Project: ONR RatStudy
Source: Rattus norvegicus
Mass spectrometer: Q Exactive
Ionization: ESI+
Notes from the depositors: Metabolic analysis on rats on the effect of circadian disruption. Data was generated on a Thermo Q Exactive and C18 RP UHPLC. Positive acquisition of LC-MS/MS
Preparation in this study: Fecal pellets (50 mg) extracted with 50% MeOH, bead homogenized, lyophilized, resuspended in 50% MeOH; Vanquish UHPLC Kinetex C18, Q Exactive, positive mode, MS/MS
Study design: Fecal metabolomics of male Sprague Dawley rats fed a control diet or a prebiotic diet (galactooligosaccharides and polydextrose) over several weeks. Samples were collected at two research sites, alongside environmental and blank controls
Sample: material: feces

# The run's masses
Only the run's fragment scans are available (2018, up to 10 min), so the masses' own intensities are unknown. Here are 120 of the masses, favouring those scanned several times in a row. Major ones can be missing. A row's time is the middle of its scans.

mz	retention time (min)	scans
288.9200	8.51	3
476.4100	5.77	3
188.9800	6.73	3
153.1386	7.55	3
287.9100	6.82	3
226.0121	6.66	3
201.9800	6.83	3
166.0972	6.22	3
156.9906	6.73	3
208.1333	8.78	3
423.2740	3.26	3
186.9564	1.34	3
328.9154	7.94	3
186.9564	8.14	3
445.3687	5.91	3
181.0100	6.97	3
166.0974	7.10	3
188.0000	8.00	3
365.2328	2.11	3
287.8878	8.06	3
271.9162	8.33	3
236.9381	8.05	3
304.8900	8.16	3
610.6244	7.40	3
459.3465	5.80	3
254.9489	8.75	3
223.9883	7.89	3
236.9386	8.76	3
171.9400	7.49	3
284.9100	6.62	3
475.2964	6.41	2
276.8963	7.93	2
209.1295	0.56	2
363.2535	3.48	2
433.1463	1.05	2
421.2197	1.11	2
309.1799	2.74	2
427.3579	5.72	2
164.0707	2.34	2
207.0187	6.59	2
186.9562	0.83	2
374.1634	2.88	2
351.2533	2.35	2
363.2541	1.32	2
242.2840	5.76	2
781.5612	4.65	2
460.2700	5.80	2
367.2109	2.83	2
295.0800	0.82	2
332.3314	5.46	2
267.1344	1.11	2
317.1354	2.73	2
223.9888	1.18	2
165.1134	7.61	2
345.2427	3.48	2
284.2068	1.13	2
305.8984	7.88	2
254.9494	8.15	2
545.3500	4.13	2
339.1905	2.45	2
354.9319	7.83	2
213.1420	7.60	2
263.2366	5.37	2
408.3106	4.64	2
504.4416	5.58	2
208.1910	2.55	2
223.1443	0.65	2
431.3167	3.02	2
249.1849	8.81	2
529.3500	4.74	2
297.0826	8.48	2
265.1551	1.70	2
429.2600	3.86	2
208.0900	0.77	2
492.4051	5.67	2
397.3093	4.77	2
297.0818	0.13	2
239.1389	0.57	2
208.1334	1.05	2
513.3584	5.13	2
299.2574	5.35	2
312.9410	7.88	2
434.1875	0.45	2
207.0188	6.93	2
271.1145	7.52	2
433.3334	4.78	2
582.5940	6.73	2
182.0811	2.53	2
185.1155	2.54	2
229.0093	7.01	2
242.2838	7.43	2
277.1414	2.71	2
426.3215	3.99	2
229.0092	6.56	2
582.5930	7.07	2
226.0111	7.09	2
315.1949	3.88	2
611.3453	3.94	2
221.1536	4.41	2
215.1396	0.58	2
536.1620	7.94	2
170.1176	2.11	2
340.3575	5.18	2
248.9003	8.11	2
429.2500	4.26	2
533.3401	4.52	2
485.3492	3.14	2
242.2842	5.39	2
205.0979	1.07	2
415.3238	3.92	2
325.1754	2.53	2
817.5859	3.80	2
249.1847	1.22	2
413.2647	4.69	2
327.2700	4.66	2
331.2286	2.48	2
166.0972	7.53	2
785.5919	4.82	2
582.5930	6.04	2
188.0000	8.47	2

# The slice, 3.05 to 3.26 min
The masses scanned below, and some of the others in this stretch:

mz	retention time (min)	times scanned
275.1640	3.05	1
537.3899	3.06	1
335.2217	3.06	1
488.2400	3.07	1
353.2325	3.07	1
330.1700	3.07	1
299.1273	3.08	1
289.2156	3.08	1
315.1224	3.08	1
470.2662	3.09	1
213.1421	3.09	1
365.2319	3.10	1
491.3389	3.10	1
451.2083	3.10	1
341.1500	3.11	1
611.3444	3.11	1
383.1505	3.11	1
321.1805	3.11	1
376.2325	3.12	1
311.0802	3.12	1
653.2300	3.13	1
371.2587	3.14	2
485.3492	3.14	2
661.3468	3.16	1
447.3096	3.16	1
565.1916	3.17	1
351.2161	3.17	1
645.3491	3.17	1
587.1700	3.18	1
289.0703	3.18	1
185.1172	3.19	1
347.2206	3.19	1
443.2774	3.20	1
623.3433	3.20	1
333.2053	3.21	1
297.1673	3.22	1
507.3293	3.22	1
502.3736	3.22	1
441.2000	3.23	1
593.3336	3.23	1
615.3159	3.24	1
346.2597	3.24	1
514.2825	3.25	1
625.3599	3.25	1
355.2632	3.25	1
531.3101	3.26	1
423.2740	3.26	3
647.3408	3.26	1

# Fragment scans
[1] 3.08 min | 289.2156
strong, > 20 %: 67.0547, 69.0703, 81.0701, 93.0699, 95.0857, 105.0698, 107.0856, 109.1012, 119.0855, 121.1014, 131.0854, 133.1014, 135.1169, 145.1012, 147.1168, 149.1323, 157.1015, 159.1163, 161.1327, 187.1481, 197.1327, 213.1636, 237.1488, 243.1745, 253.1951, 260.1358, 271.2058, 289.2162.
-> Formula C19H28O2, ion [M+H]+. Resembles Dehydroepiandrosterone (C1(O)CCC2(C)C(=CCC3C4CCC(=O)C4(C)CCC32)C1) but not peak for peak; possibly an isomer. The spectrum does not separate it from androstanedione (CC12CCC3C(CCC4CC(=O)CCC43C)C1CCC2=O).
Assigned peaks:
  m/z 289.2162 C19H29O2+ (precursor)
  m/z 271.2058 C19H27O+ (loss of H2O)
  m/z 253.1951 C19H25+ (loss of 2 H2O)
  m/z 213.1636 C16H21+ (loss of C3H8O2)
  m/z 187.1481 C14H19+
  m/z 161.1327 C12H17+
  m/z 159.1163 C12H15+
  m/z 157.1015 C12H13+
  m/z 149.1323 C11H17+
  m/z 147.1168 C11H15+
  m/z 145.1012 C11H13+
  m/z 135.1169 C10H15+
  m/z 133.1014 C10H13+
  m/z 131.0854 C10H11+
  m/z 121.1014 C9H13+
  m/z 119.0855 C9H11+
  m/z 109.1012 C8H13+
  m/z 107.0856 C8H11+
  m/z 105.0698 C8H9+
  m/z 95.0857 C7H11+
  m/z 93.0699 C7H9+
  m/z 81.0701 C6H9+
  m/z 69.0703 C5H9+
  m/z 67.0547 C5H7+

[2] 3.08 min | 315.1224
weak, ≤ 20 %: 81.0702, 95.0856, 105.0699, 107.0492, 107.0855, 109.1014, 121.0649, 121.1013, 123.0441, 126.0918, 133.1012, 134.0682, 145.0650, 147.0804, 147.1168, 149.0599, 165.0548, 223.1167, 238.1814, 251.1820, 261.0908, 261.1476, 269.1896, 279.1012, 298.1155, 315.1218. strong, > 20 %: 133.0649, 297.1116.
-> Likely formula C18H18O5 ([M+H]+, ion C18H19O5+). (p = 0.96).
Assigned peaks:
  m/z 315.1218 C18H19O5+ (precursor)
  m/z 297.1116 C18H17O4+ (loss of H2O)
  m/z 279.1012 C18H15O3+ (loss of 2 H2O)
  m/z 165.0548 C9H9O3+
  m/z 149.0599 C9H9O2+
  m/z 145.0650 C10H9O+
  m/z 133.0649 C9H9O+
  m/z 123.0441 C7H7O2+
  m/z 107.0492 C7H7O+
  m/z 105.0699 C8H9+
Possible structures for C18H18O5 [M+H]+ (probability):
  5-Hydroxyenterolactone, O=C1OCC(Cc2cccc(O)c2)C1Cc1cc(O)cc(O)c1, p=26%
  4'-Hydroxyenterolactone, O=C1OCC(Cc2ccc(O)c(O)c2)C1Cc1cccc(O)c1, p=10%
  4-Hydroxyenterolactone, O=C1OCC(Cc2cccc(O)c2)C1Cc1ccc(O)c(O)c1, p=8%
  6'-Hydroxyenterolactone, O=C1OCC(Cc2cc(O)ccc2O)C1Cc1cccc(O)c1, p=4%
  6-Hydroxyenterolactone, O=C1OCC(Cc2cccc(O)c2)C1Cc1cc(O)ccc1O, p=4%
  none of these, p=48%

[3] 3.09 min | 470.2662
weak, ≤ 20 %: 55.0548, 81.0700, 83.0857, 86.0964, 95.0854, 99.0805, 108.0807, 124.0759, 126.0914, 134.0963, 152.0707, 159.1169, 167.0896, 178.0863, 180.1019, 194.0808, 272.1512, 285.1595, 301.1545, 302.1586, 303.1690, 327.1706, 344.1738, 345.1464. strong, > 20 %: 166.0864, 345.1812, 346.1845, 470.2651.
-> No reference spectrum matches. No confident formula. Low-mass fragments fit 83.0857 C6H11+, 55.0548 C4H7+.

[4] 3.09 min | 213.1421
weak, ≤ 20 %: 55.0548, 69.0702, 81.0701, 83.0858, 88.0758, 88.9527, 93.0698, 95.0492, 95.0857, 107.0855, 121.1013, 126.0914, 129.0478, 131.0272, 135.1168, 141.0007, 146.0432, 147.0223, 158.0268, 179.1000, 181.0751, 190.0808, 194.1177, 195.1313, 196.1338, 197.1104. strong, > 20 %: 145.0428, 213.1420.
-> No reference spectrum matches. No confident formula. Losses from the precursor: H2O to 195.1313. Low-mass fragments fit 135.1168 C10H15+, 107.0855 C8H11+, 95.0857 C7H11+, 93.0698 C7H9+, 83.0858 C6H11+, 81.0701 C6H9+, 69.0702 C5H9+, 55.0548 C4H7+.

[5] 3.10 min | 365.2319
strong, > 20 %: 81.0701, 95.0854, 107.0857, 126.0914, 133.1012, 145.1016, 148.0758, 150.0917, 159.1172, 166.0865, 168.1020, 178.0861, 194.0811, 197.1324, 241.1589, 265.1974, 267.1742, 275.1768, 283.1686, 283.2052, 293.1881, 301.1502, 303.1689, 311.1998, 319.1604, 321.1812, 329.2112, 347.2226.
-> Likely formula C21H32O5 ([M+H]+, ion C21H33O5+). This scan alone may not settle the call. (p = 0.77).
Assigned peaks:
  m/z 347.2226 C21H31O4+ (loss of H2O)
  m/z 329.2112 C21H29O3+ (loss of 2 H2O)
  m/z 311.1998 C21H27O2+ (loss of 3 H2O)
  m/z 293.1881 C21H25O+
  m/z 283.2052 C20H27O+
  m/z 283.1686 C19H23O2+
  m/z 267.1742 C19H23O+
  m/z 197.1324 C15H17+
  m/z 159.1172 C12H15+
  m/z 145.1016 C11H13+
  m/z 133.1012 C10H13+
  m/z 107.0857 C8H11+
  m/z 95.0854 C7H11+
  m/z 81.0701 C6H9+
Possible structures for C21H32O5 [M+H]+ (probability):
  3a,11b,21-Trihydroxy-20-oxo-5b-pregnan-18-al, CC12CCC(O)CC1CCC1C2C(O)CC2(C=O)C(C(=O)CO)CCC12, p=17%
  Tetrahydrocortisone, CC12CCC(O)CC1CCC1C2C(=O)CC2(C)C1CCC2(O)C(=O)CO, p=11%
  CC12CC(=O)C3C(CC(O)C4CC(O)CCC43C)C1CCC2C(=O)CO, p=8%
  none of these, p=64%

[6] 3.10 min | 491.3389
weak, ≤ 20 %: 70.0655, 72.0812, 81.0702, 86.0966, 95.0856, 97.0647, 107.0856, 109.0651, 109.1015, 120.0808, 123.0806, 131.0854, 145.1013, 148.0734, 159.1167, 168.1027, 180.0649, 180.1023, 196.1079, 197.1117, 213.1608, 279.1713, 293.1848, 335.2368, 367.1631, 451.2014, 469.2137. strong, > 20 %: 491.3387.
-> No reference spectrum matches. No confident formula. Low-mass fragments fit 159.1167 C12H15+, 145.1013 C11H13+, 131.0854 C10H11+, 120.0808 C8H10N+, 109.1015 C8H13+, 107.0856 C8H11+, 95.0856 C7H11+, 86.0966 C5H12N+, 81.0702 C6H9+, 72.0812 C4H10N+, 70.0655 C4H8N+. Often a marker: 120.0808 (phenylalanine immonium), 86.0966 (leucine or isoleucine immonium), 70.0655 (proline immonium); isomers are possible.

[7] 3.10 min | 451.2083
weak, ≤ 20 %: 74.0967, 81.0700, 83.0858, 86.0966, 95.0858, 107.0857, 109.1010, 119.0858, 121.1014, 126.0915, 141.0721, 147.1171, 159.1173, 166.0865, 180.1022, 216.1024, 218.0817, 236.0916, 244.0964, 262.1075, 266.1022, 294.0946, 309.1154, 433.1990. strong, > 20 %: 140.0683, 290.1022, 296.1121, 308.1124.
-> Ion formula probably C22H31N2O8+. This scan alone may not settle the call. (p = 0.78).
Assigned peaks:
  m/z 433.1990 C22H29N2O7+ (loss of H2O)
  m/z 308.1124 C15H18NO6+
  m/z 296.1121 C14H18NO6+
  m/z 290.1022 C15H16NO5+
  m/z 266.1022 C13H16NO5+
  m/z 262.1075 C14H16NO4+
  m/z 244.0964 C14H14NO3+
  m/z 236.0916 C12H14NO4+
  m/z 218.0817 C12H12NO3+
  m/z 216.1024 C13H14NO2+
  m/z 180.1022 C10H14NO2+
  m/z 166.0865 C9H12NO2+
  m/z 159.1173 C12H15+
  m/z 147.1171 C11H15+
  m/z 126.0915 C7H12NO+
  m/z 121.1014 C9H13+
  m/z 109.1010 C8H13+
  m/z 107.0857 C8H11+
  m/z 95.0858 C7H11+
  m/z 86.0966 C5H12N+
  m/z 83.0858 C6H11+
  m/z 81.0700 C6H9+
  m/z 74.0967 C4H12N+

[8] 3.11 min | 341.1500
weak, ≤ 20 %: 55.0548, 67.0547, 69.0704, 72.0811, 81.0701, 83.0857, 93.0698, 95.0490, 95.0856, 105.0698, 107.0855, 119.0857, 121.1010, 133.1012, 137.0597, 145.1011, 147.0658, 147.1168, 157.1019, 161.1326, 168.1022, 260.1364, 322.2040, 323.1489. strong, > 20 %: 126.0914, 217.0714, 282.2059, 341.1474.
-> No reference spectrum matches. No confident formula. Low-mass fragments fit 161.1326 C12H17+, 157.1019 C12H13+, 147.1168 C11H15+, 145.1011 C11H13+, 133.1012 C10H13+, 121.1010 C9H13+, 119.0857 C9H11+, 107.0855 C8H11+, 105.0698 C8H9+, 95.0856 C7H11+, 93.0698 C7H9+, 83.0857 C6H11+, 81.0701 C6H9+, 72.0811 C4H10N+, 69.0704 C5H9+, 67.0547 C5H7+, 55.0548 C4H7+.

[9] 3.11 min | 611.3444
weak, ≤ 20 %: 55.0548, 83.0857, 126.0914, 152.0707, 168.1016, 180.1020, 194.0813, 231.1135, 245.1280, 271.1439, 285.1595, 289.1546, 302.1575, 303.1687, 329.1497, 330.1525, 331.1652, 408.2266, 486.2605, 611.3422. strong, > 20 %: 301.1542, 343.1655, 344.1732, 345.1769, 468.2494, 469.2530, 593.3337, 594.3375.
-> Likely formula C33H46N4O7 ([M+H]+, ion C33H47N4O7+). (p = 0.97). Class: Tetrapyrroles and derivatives.
Assigned peaks:
  m/z 611.3422 C33H47N4O7+ (precursor)
  m/z 593.3337 C33H45N4O6+ (loss of H2O)
  m/z 468.2494 C26H34N3O5+
  m/z 343.1655 C19H23N2O4+
  m/z 329.1497 C18H21N2O4+
  m/z 301.1542 C17H21N2O3+
  m/z 289.1546 C16H21N2O3+
  m/z 285.1595 C17H21N2O2+
  m/z 245.1280 C14H17N2O2+
  m/z 194.0813 C10H12NO3+
  m/z 180.1020 C10H14NO2+
  m/z 126.0914 C7H12NO+
  m/z 83.0857 C6H11+
  m/z 55.0548 C4H7+

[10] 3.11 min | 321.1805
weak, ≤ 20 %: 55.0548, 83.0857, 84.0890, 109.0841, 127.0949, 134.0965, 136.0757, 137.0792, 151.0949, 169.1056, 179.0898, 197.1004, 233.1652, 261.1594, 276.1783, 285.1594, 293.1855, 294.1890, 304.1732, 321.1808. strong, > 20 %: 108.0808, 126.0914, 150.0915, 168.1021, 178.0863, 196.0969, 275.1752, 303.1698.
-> The ion is C17H25N2O4+. (p = 1.00).
Assigned peaks:
  m/z 321.1808 C17H25N2O4+ (precursor)
  m/z 303.1698 C17H23N2O3+ (loss of H2O)
  m/z 293.1855 C16H25N2O3+ (loss of CO)
  m/z 275.1752 C16H23N2O2+ (loss of CH2O2)
  m/z 261.1594 C15H21N2O2+ (loss of C2H4O2)
  m/z 233.1652 C14H21N2O+ (loss of C3H4O3)
  m/z 196.0969 C10H14NO3+
  m/z 178.0863 C10H12NO2+
  m/z 168.1021 C9H14NO2+
  m/z 150.0915 C9H12NO+
  m/z 136.0757 C8H10NO+
  m/z 126.0914 C7H12NO+
  m/z 108.0808 C7H10N+
  m/z 83.0857 C6H11+
  m/z 55.0548 C4H7+

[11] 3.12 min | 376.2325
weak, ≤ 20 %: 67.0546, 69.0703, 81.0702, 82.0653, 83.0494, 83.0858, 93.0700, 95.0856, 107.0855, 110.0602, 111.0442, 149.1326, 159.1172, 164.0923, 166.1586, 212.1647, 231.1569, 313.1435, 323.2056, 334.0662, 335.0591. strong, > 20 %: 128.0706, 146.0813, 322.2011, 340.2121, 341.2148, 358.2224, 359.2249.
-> Likely formula C18H33NO7 ([M+H]+, ion C18H34NO7+). (p = 0.95).
Assigned peaks:
  m/z 358.2224 C18H32NO6+ (loss of H2O)
  m/z 340.2121 C18H30NO5+ (loss of 2 H2O)
  m/z 322.2011 C18H28NO4+ (loss of 3 H2O)
  m/z 212.1647 C12H22NO2+
  m/z 166.1586 C11H20N+
  m/z 164.0923 C6H14NO4+
  m/z 159.1172 C12H15+
  m/z 149.1326 C11H17+
  m/z 146.0813 C6H12NO3+
  m/z 128.0706 C6H10NO2+
  m/z 111.0442 C6H7O2+
  m/z 110.0602 C6H8NO+
  m/z 107.0855 C8H11+
  m/z 95.0856 C7H11+
  m/z 93.0700 C7H9+
  m/z 83.0858 C6H11+
  m/z 83.0494 C5H7O+
  m/z 82.0653 C5H8N+
  m/z 81.0702 C6H9+
  m/z 69.0703 C5H9+
  m/z 67.0546 C5H7+

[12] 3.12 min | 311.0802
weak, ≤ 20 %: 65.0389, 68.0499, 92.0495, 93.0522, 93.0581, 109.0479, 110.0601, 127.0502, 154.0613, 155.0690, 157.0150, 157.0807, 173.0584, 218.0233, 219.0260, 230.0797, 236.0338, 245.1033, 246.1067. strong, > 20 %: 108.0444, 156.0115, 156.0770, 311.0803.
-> [M+H]+, C12H14N4O4S, c1cc(N)ccc1S(=O)(=O)Nc1cc(OC)nc(OC)n1, Sulfadimethoxine [level 2] The spectrum does not separate it from Sulfadoxine (COc1ncnc(NS(=O)(=O)c2ccc(N)cc2)c1OC).
Assigned peaks:
  m/z 311.0803 C12H15N4O4S+ (precursor)
  m/z 245.1033 C12H13N4O2+ (loss of H2O2S)
  m/z 218.0233 C6H8N3O4S+ (loss of C6H7N)
  m/z 156.0770 C6H10N3O2+
  m/z 156.0115 C6H6NO2S+
  m/z 154.0613 C6H8N3O2+
  m/z 127.0502 C5H7N2O2+
  m/z 110.0601 C6H8NO+
  m/z 108.0444 C6H6NO+
  m/z 92.0495 C6H6N+
  m/z 65.0389 C5H5+

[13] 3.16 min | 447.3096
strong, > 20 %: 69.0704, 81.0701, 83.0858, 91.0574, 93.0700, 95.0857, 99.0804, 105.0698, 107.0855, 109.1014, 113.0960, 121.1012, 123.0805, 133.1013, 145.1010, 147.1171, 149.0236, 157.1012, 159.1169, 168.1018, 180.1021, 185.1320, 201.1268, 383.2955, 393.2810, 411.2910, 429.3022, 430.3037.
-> The ion is C27H43O5+. (p = 0.98).
Assigned peaks:
  m/z 429.3022 C27H41O4+ (loss of H2O)
  m/z 411.2910 C27H39O3+ (loss of 2 H2O)
  m/z 393.2810 C27H37O2+ (loss of 3 H2O)
  m/z 383.2955 C26H39O2+ (loss of CH2O2 + H2O)
  m/z 201.1268 C14H17O+
  m/z 185.1320 C14H17+
  m/z 159.1169 C12H15+
  m/z 157.1012 C12H13+
  m/z 149.0236 C8H5O3+
  m/z 147.1171 C11H15+
  m/z 145.1010 C11H13+
  m/z 133.1013 C10H13+
  m/z 123.0805 C8H11O+
  m/z 121.1012 C9H13+
  m/z 113.0960 C7H13O+
  m/z 109.1014 C8H13+
  m/z 107.0855 C8H11+
  m/z 105.0698 C8H9+
  m/z 99.0804 C6H11O+
  m/z 95.0857 C7H11+
  m/z 93.0700 C7H9+
  m/z 83.0858 C6H11+
  m/z 81.0701 C6H9+
  m/z 69.0704 C5H9+

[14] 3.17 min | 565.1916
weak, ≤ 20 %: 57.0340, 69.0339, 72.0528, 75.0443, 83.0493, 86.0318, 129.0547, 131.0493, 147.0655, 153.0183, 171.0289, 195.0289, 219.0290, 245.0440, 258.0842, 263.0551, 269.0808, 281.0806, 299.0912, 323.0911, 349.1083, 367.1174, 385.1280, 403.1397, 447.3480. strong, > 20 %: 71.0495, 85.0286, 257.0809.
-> [M+H]+ of C27H32O13; a weak lead is CC1OC(OCC2OC(Oc3cc(O)c4c(c3)OC(c3ccccc3)CC4=O)C(O)C(O)C2O)C(O)C(O)C1O or something close to it. (p = 0.53).
Assigned peaks:
  m/z 323.0911 C19H15O5+
  m/z 299.0912 C17H15O5+
  m/z 257.0809 C15H13O4+
  m/z 195.0289 C9H7O5+
  m/z 171.0289 C7H7O5+
  m/z 153.0183 C7H5O4+
  m/z 131.0493 C9H7O+
  m/z 129.0547 C6H9O3+
  m/z 85.0286 C4H5O2+
  m/z 71.0495 C4H7O+
  m/z 69.0339 C4H5O+
  m/z 57.0340 C3H5O+
Possible structures for C27H32O13 [M+H]+ (probability):
  CC1OC(OCC2OC(Oc3cc(O)c4c(c3)OC(c3ccccc3)CC4=O)C(O)C(O)C2O)C(O)C(O)C1O, p=33%
  Pinocembrin 7-rhamnosylglucoside, CC1OC(OC2C(Oc3cc(O)c4c(c3)OC(c3ccccc3)CC4=O)OC(CO)C(O)C2O)C(O)C(O)C1O, p=11%
  none of these, p=56%

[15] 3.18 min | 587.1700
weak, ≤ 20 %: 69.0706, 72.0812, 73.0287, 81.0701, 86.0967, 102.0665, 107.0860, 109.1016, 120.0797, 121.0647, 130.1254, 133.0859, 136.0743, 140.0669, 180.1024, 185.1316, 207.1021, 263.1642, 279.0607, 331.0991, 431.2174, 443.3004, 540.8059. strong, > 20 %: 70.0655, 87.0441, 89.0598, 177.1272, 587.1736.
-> Comes out with scan 14, and together they fit one molecule, C27H32O13, as [M+H]+ there and [M+Na]+ here. From this scan alone: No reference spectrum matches. No confident formula. Low-mass fragments fit 109.1016 C8H13+, 107.0860 C8H11+, 89.0598 C4H9O2+, 87.0441 C4H7O2+, 86.0967 C5H12N+, 81.0701 C6H9+, 73.0287 C3H5O2+, 72.0812 C4H10N+, 70.0655 C4H8N+, 69.0706 C5H9+. Often a marker: 89.0598 (polyethylene glycol unit), 86.0967 (leucine or isoleucine immonium), 70.0655 (proline immonium); isomers are possible.

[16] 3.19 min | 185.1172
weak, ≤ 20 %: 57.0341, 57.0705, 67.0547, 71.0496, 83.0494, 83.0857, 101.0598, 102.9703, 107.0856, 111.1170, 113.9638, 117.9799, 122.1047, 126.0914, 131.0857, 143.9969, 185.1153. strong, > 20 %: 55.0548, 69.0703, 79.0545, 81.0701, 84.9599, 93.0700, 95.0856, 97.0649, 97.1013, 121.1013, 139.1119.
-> The ion is C10H17O3+. (p = 1.00).
Assigned peaks:
  m/z 185.1153 C10H17O3+ (precursor)
  m/z 139.1119 C9H15O+ (loss of CH2O2)
  m/z 131.0857 C10H11+ (loss of 3 H2O)
  m/z 121.1013 C9H13+ (loss of CH2O2 + H2O)
  m/z 111.1170 C8H15+ (loss of C2H2O3)
  m/z 107.0856 C8H11+ (loss of C2H6O3)
  m/z 101.0598 C5H9O2+ (loss of C5H8O)
  m/z 97.1013 C7H13+ (loss of C3H4O3)
  m/z 97.0649 C6H9O+ (loss of C4H8O2)
  m/z 95.0856 C7H11+ (loss of C3H6O3)
  m/z 93.0700 C7H9+ (loss of C3H8O3)
  m/z 83.0857 C6H11+
  m/z 83.0494 C5H7O+
  m/z 81.0701 C6H9+
  m/z 79.0545 C6H7+
  m/z 71.0496 C4H7O+
  m/z 69.0703 C5H9+
  m/z 67.0547 C5H7+
  m/z 57.0705 C4H9+
  m/z 57.0341 C3H5O+
  m/z 55.0548 C4H7+

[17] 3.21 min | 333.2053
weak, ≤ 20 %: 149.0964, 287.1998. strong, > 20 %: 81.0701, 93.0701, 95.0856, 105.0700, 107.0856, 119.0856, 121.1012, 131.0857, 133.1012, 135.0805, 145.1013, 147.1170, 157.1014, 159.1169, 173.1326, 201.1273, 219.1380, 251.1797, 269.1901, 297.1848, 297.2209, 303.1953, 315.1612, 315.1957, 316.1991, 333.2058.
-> The ion is C20H29O4+. (p = 1.00).
Assigned peaks:
  m/z 333.2058 C20H29O4+ (precursor)
  m/z 315.1957 C20H27O3+ (loss of H2O)
  m/z 303.1953 C19H27O3+ (loss of CH2O)
  m/z 297.1848 C20H25O2+ (loss of 2 H2O)
  m/z 287.1998 C19H27O2+ (loss of CH2O2)
  m/z 269.1901 C19H25O+ (loss of CH2O2 + H2O)
  m/z 251.1797 C19H23+
  m/z 219.1380 C14H19O2+
  m/z 201.1273 C14H17O+
  m/z 173.1326 C13H17+
  m/z 159.1169 C12H15+
  m/z 157.1014 C12H13+
  m/z 149.0964 C10H13O+
  m/z 147.1170 C11H15+
  m/z 145.1013 C11H13+
  m/z 135.0805 C9H11O+
  m/z 133.1012 C10H13+
  m/z 131.0857 C10H11+
  m/z 121.1012 C9H13+
  m/z 119.0856 C9H11+
  m/z 107.0856 C8H11+
  m/z 105.0700 C8H9+
  m/z 95.0856 C7H11+
  m/z 93.0701 C7H9+
  m/z 81.0701 C6H9+

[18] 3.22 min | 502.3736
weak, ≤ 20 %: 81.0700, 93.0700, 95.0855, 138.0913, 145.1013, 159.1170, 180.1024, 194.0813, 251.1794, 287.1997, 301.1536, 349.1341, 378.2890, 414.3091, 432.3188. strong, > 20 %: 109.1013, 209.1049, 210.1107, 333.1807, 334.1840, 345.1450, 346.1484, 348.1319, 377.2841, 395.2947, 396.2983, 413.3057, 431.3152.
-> The ion is C27H52NO7+. (p = 0.95).
Assigned peaks:
  m/z 431.3152 C27H43O4+
  m/z 413.3057 C27H41O3+
  m/z 251.1794 C19H23+
  m/z 209.1049 C11H15NO3+•
  m/z 194.0813 C10H12NO3+
  m/z 180.1024 C10H14NO2+
  m/z 159.1170 C12H15+
  m/z 145.1013 C11H13+
  m/z 109.1013 C8H13+
  m/z 95.0855 C7H11+
  m/z 93.0700 C7H9+
  m/z 81.0700 C6H9+

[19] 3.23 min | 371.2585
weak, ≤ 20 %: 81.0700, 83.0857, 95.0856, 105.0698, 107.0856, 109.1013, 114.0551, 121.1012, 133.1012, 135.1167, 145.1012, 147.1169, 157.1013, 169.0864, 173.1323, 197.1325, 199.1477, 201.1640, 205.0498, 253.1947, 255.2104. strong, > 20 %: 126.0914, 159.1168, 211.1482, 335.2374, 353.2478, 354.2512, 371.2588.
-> The ion is C24H35O3+. (p = 0.99).
Assigned peaks:
  m/z 371.2588 C24H35O3+ (precursor)
  m/z 353.2478 C24H33O2+ (loss of H2O)
  m/z 335.2374 C24H31O+ (loss of 2 H2O)
  m/z 255.2104 C19H27+
  m/z 253.1947 C19H25+
  m/z 211.1482 C16H19+
  m/z 201.1640 C15H21+
  m/z 199.1477 C15H19+
  m/z 197.1325 C15H17+
  m/z 173.1323 C13H17+
  m/z 169.0864 C9H13O3+
  m/z 159.1168 C12H15+
  m/z 157.1013 C12H13+
  m/z 147.1169 C11H15+
  m/z 145.1012 C11H13+
  m/z 135.1167 C10H15+
  m/z 133.1012 C10H13+
  m/z 121.1012 C9H13+
  m/z 109.1013 C8H13+
  m/z 107.0856 C8H11+
  m/z 105.0698 C8H9+
  m/z 95.0856 C7H11+
  m/z 83.0857 C6H11+
  m/z 81.0700 C6H9+

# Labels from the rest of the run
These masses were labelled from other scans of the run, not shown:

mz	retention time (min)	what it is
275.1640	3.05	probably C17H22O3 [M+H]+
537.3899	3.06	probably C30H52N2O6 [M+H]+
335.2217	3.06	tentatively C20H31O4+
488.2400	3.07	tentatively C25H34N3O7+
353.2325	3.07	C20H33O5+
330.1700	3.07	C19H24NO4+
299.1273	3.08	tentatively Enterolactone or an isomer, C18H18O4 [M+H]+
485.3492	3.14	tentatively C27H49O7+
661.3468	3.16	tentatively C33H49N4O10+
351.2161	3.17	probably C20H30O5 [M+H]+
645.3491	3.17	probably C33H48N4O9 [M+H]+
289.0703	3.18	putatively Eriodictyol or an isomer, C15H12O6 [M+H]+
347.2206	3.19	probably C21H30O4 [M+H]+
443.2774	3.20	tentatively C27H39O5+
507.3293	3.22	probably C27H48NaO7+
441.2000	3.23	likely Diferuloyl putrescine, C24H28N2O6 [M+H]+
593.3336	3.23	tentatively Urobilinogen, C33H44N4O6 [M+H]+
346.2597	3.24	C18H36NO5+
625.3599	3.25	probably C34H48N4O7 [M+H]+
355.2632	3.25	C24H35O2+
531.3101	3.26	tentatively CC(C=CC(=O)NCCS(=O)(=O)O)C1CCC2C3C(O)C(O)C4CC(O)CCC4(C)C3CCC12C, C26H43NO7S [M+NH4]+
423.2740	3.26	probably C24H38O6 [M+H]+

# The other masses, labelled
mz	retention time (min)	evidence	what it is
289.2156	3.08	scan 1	tentatively Dehydroepiandrosterone or an isomer, C19H28O2 [M+H]+
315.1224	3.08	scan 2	probably C18H18O5 [M+H]+
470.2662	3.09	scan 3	unassigned
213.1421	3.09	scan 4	unassigned
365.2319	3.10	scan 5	probably C21H32O5 [M+H]+
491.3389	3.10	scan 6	unassigned
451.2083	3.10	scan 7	tentatively C22H31N2O8+
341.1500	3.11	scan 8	unassigned
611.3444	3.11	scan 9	probably C33H46N4O7 [M+H]+
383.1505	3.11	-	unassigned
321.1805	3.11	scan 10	C17H25N2O4+
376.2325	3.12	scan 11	probably C18H33NO7 [M+H]+
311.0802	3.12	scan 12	putatively Sulfadimethoxine or an isomer, C12H14N4O4S [M+H]+, often an added standard
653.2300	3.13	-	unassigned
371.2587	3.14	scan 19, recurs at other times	C24H35O3+ (perhaps background, or a peak's tail)
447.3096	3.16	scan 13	C27H43O5+
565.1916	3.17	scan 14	tentatively CC1OC(OCC2OC(Oc3cc(O)c4c(c3)OC(c3ccccc3)CC4=O)C(O)C(O)C2O)C(O)C(O)C1O or an isomer, C27H32O13 [M+H]+
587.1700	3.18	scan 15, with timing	probably [M+Na]+ of the molecule that gives 565.1916 (C27H32O13)
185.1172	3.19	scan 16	C10H17O3+
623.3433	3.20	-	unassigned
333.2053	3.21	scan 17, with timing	probably [M+H-H2O]+ of the molecule that gives 351.2161 (C20H30O5)
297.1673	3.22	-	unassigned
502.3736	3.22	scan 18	C27H52NO7+
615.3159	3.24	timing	probably [M+Na]+ of the molecule that gives 593.3336 (tentatively Urobilinogen)
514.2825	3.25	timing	probably [M+H]+ of the molecule that gives 531.3101 (C26H43NO7S)
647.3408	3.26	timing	probably [M+Na]+ of the molecule that gives 625.3599 (C34H48N4O7)

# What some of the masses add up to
- At 3.17 min, 2 masses probably come from one molecule, tentatively CC1OC(OCC2OC(Oc3cc(O)c4c(c3)OC(c3ccccc3)CC4=O)C(O)C(O)C2O)C(O)C(O)C1O or an isomer (C27H32O13): 565.1916 [M+H]+ and 587.1700 [M+Na]+.
- At 3.17 min, 2 masses probably come from one molecule, C20H30O5: 351.2161 [M+H]+ and 333.2053 [M+H-H2O]+.
- At 3.23 min, 2 masses probably come from one molecule, tentatively Urobilinogen (C33H44N4O6): 593.3336 [M+H]+ and 615.3159 [M+Na]+.
- At 3.25 min, 2 masses probably come from one molecule, C34H48N4O7: 625.3599 [M+H]+ and 647.3408 [M+Na]+.
- At 3.26 min, 2 masses probably come from one molecule, tentatively CC(C=CC(=O)NCCS(=O)(=O)O)C1CCC2C3C(O)C(O)C4CC(O)CCC4(C)C3CCC12C (C26H43NO7S): 531.3101 [M+NH4]+ and 514.2825 [M+H]+.